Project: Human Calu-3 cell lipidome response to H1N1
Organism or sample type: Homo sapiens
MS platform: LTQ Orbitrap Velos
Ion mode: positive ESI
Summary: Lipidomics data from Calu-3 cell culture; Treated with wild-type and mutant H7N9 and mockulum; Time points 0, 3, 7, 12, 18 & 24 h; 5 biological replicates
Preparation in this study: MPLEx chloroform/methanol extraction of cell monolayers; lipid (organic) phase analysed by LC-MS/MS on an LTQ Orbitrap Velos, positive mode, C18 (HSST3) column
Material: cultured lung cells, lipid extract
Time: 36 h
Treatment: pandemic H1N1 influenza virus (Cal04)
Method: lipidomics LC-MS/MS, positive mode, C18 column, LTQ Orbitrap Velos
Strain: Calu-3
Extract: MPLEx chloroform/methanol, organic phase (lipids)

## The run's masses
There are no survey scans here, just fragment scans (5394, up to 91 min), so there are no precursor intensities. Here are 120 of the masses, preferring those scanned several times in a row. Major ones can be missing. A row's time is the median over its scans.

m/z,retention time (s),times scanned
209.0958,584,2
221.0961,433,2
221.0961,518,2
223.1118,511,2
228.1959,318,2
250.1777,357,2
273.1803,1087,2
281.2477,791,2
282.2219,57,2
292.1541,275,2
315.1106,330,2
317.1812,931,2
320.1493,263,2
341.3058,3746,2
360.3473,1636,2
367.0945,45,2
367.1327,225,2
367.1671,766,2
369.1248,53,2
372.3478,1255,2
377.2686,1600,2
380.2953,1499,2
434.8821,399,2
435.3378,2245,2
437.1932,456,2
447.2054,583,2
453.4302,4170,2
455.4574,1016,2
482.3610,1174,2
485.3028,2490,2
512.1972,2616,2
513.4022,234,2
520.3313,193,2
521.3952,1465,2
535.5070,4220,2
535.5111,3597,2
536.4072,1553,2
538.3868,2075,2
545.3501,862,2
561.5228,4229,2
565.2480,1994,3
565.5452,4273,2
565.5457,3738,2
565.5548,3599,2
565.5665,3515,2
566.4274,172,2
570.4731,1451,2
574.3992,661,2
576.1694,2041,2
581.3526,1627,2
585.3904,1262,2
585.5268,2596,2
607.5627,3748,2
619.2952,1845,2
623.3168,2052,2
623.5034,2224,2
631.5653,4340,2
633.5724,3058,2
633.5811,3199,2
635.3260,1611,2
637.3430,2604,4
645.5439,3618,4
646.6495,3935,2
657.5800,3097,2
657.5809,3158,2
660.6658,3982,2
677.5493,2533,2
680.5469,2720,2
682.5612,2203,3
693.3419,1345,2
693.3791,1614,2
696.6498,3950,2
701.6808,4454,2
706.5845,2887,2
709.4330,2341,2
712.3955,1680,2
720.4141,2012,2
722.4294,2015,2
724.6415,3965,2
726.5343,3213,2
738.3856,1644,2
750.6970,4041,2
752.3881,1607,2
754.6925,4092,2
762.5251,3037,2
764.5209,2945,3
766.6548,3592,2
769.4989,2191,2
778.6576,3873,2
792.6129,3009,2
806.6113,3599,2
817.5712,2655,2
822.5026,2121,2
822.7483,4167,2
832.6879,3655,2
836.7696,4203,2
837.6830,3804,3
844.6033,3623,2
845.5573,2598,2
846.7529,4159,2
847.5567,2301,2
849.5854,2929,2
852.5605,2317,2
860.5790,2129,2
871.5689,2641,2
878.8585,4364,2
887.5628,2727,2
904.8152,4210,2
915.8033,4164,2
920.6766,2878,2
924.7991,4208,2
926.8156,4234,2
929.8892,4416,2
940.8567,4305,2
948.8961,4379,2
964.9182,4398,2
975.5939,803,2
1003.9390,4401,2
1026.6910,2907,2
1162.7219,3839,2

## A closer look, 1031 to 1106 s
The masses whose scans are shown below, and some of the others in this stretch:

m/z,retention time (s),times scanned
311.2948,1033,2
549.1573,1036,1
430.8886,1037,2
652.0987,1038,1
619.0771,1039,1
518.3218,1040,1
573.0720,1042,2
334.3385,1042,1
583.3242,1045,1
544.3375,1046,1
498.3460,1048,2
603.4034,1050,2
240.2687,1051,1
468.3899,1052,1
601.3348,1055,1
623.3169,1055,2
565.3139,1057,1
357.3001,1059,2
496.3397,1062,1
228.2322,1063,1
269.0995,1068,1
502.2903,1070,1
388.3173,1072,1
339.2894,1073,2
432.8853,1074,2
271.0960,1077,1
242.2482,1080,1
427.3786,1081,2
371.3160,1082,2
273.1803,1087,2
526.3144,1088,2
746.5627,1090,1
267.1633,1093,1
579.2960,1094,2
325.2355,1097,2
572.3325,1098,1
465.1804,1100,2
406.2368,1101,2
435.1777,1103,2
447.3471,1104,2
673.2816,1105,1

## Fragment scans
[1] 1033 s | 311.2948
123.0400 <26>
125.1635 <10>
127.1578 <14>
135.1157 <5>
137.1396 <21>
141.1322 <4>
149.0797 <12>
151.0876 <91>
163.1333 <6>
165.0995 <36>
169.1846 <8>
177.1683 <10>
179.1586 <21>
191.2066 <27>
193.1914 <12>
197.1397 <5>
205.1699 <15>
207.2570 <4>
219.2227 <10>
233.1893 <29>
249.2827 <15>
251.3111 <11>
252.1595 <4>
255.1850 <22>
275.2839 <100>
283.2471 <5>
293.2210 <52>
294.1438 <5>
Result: Ion formula probably C20H39O2+. Much of the strong signal is not assigned to this ion.

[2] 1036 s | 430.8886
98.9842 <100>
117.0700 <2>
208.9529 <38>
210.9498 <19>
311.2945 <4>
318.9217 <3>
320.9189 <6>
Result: Likely inorganic or metal-containing ion. (p = 0.80)

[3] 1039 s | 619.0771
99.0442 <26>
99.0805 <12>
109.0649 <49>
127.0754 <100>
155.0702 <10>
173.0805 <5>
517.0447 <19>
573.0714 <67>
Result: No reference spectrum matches. Ranked ion formulas (unconfirmed): C23H23O20+ 0.88. Top candidate: [M+H]+ of C23H22O20. Mass differences fit CH2O2 to 573.0714. By mass alone: 127.0754 C7H11O2+, 109.0649 C7H9O+, 99.0805 C6H11O+, 99.0442 C5H7O2+.

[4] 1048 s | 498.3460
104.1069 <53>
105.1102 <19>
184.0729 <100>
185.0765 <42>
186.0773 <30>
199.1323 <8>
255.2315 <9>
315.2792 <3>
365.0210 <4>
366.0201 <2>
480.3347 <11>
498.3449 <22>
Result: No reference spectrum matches. No confident formula. Mass differences fit H2O to 480.3347. By mass alone: 104.1069 C5H14NO+.

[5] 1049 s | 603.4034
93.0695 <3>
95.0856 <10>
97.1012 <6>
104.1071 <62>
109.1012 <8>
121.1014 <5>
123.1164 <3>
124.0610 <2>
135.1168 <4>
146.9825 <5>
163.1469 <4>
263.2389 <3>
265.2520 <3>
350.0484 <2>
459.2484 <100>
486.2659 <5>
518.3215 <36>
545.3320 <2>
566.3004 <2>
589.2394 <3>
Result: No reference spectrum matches. No confident formula. By mass alone: 109.1012 C8H13+, 104.1071 C5H14NO+, 97.1012 C7H13+, 95.0856 C7H11+.

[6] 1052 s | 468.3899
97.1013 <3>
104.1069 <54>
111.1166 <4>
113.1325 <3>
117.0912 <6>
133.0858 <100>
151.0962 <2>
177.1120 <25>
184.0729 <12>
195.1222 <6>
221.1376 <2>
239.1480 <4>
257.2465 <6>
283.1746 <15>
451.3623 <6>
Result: Ion formula C24H54NO7+; adduct and structure open. (p = 1.00) Class: Organooxygen compounds.

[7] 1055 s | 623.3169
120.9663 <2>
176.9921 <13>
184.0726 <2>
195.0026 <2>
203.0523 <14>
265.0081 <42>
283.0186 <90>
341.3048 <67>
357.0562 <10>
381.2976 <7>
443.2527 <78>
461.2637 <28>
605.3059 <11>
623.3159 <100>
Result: A weak lead: LPI 18:0, C27H53O12P, [M+Na]+. (p = 0.53)

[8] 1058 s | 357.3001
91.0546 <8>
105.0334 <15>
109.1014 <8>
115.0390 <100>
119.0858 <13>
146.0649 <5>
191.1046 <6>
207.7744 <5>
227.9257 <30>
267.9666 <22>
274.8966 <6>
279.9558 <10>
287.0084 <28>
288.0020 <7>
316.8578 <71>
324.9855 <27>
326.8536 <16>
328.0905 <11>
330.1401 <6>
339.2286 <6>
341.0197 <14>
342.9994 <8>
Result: Likely formula C21H40O4 ([M+H]+, ion C21H41O4+). Much of the strong signal is not assigned to this ion.

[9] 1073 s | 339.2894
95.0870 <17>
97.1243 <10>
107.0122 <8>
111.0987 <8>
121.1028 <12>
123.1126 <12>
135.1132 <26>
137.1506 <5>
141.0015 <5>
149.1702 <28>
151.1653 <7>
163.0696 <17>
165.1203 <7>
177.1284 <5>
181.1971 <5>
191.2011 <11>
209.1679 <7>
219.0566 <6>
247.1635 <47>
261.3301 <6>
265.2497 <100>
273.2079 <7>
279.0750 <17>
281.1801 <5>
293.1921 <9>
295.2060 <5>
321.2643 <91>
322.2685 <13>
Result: Ion formula C21H39O3+; adduct and structure open. A better scan would help confirm this. Much of the strong signal is not assigned to this ion.

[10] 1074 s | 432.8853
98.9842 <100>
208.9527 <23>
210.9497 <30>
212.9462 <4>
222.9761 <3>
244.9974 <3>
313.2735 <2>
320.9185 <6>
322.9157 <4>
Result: Likely inorganic or metal-containing ion. (p = 0.80)

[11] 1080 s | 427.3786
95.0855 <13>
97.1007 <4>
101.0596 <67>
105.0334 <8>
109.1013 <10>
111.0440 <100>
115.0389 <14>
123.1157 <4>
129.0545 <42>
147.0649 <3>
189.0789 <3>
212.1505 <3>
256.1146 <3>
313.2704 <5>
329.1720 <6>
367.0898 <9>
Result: Likely formula C26H50O4 ([M+H]+, ion C26H51O4+). (p = 0.96).
Chance of each structure for C26H50O4 [M+H]+: bis(8-methylnonyl) hexanedioate, CC(C)CCCCCCCOC(=O)CCCCC(=O)OCCCCCCCC(C)C, p=21% | didecyl hexanedioate, CCCCCCCCCCOC(=O)CCCCC(=O)OCCCCCCCCCC, p=8% | bis(5-methyl-2-propan-2-ylhexyl) hexanedioate, CC(C)CCC(COC(=O)CCCCC(=O)OCC(CCC(C)C)C(C)C)C(C)C, p=3% | none of these, p=68%

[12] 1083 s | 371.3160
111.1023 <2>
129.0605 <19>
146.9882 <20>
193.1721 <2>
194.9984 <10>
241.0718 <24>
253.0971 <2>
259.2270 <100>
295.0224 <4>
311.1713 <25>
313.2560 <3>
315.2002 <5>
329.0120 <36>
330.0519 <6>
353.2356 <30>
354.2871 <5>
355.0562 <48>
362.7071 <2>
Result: Ion formula probably C22H43O4+. A better scan would help confirm this.

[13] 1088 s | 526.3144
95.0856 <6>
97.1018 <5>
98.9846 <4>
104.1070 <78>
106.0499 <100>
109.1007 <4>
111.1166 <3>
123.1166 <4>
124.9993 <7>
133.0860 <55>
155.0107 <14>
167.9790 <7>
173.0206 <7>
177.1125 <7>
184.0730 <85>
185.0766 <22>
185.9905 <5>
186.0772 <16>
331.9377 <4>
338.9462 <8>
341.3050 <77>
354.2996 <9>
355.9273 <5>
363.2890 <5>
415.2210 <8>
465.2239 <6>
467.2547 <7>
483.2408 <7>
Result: Likely the lipid LPS 18:0 (C24H48NO9P, [M+H]+). (p = 0.87)

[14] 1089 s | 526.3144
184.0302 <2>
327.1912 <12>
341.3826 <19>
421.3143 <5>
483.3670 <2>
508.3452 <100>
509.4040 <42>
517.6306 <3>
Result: Ion formula C24H49NO9P+; adduct and structure open. A better scan would help confirm this. Much of the strong signal is not assigned to this ion.

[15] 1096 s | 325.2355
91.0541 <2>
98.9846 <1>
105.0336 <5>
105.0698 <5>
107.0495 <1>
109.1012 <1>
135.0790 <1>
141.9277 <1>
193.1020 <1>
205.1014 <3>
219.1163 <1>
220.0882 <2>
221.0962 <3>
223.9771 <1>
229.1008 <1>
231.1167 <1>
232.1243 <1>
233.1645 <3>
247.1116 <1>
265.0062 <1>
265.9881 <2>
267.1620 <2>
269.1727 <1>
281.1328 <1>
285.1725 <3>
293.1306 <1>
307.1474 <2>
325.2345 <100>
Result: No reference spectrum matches. No confident formula. Mass differences fit C4H8 to 269.1727. By mass alone: 109.1012 C8H13+, 107.0495 C7H7O+, 105.0698 C8H9+, 91.0541 C7H7+.

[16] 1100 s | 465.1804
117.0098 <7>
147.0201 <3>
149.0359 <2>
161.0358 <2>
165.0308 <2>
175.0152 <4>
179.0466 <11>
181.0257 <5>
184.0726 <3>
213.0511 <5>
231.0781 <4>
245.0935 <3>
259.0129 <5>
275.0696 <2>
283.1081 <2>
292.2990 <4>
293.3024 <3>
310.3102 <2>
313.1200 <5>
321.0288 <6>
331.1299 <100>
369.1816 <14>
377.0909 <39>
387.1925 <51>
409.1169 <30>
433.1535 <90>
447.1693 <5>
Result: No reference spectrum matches. Ranked ion formulas (unconfirmed): C20H35O8P2+ 0.51. Top candidate: [M+H]+ of C20H34O8P2. Mass differences fit CH4O to 433.1535, C4H8 to 409.1169.

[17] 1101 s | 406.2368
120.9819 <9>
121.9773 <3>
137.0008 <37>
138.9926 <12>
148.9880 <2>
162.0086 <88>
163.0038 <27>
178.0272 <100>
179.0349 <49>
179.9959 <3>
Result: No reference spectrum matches. Ranked ion formulas (unconfirmed): C18H36N3O5S+ 0.17.

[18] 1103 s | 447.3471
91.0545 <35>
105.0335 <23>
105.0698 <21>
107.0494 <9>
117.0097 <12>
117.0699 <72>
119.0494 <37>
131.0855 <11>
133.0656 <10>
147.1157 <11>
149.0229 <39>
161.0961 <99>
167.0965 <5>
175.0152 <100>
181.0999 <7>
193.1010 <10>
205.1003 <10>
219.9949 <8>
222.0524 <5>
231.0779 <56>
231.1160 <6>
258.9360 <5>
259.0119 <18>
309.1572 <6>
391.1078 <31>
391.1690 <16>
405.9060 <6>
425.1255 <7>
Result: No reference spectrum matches. No confident formula. By mass alone: 131.0855 C10H11+, 117.0699 C9H9+, 107.0494 C7H7O+, 105.0698 C8H9+, 91.0545 C7H7+.

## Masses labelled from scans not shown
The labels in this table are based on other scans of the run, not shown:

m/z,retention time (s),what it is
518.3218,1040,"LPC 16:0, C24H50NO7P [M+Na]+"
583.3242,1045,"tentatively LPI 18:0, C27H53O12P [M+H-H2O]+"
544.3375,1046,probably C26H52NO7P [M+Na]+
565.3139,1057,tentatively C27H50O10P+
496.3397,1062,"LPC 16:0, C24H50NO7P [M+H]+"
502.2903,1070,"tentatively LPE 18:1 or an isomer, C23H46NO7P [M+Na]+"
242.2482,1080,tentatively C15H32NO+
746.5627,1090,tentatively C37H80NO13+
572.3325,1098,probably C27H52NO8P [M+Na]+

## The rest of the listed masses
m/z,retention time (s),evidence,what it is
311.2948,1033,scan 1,tentatively C20H39O2+ (the spectrum may be mixed)
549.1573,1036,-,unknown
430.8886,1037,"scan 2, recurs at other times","probably an inorganic or metal-containing ion (perhaps background, or a peak's tail)"
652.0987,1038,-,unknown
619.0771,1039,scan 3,unknown
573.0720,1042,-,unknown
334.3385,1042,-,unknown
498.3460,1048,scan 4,unknown
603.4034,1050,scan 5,unknown
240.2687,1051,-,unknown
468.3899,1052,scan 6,C24H54NO7+
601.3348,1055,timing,probably [M+H]+ of the molecule that gives 623.3169 (tentatively LPI 18:0)
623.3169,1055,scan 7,"tentatively LPI 18:0, C27H53O12P [M+Na]+"
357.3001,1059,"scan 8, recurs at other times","probably C21H40O4 [M+H]+ (the spectrum may be mixed) (perhaps background, or a peak's tail)"
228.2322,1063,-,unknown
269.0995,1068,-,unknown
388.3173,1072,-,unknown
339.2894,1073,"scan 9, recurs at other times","probably C21H39O3+ (the spectrum may be mixed) (perhaps background, or a peak's tail)"
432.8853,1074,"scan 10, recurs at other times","probably an inorganic or metal-containing ion (perhaps background, or a peak's tail)"
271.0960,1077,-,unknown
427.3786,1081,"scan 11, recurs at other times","probably C26H50O4 [M+H]+ (perhaps background, or a peak's tail)"
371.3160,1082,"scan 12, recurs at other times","tentatively C22H43O4+ (perhaps background, or a peak's tail)"
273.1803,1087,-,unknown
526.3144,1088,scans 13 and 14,"likely LPS 18:0, C24H48NO9P [M+H]+"
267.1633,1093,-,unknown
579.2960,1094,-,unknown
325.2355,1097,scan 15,unknown
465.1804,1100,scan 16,unknown
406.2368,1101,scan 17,unknown
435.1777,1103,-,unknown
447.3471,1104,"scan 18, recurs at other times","unknown (perhaps background, or a peak's tail)"
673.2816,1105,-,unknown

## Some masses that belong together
- At 1055 s, 2 masses probably come from one molecule, tentatively LPI 18:0 (C27H53O12P): 623.3169 [M+Na]+ and 601.3348 [M+H]+.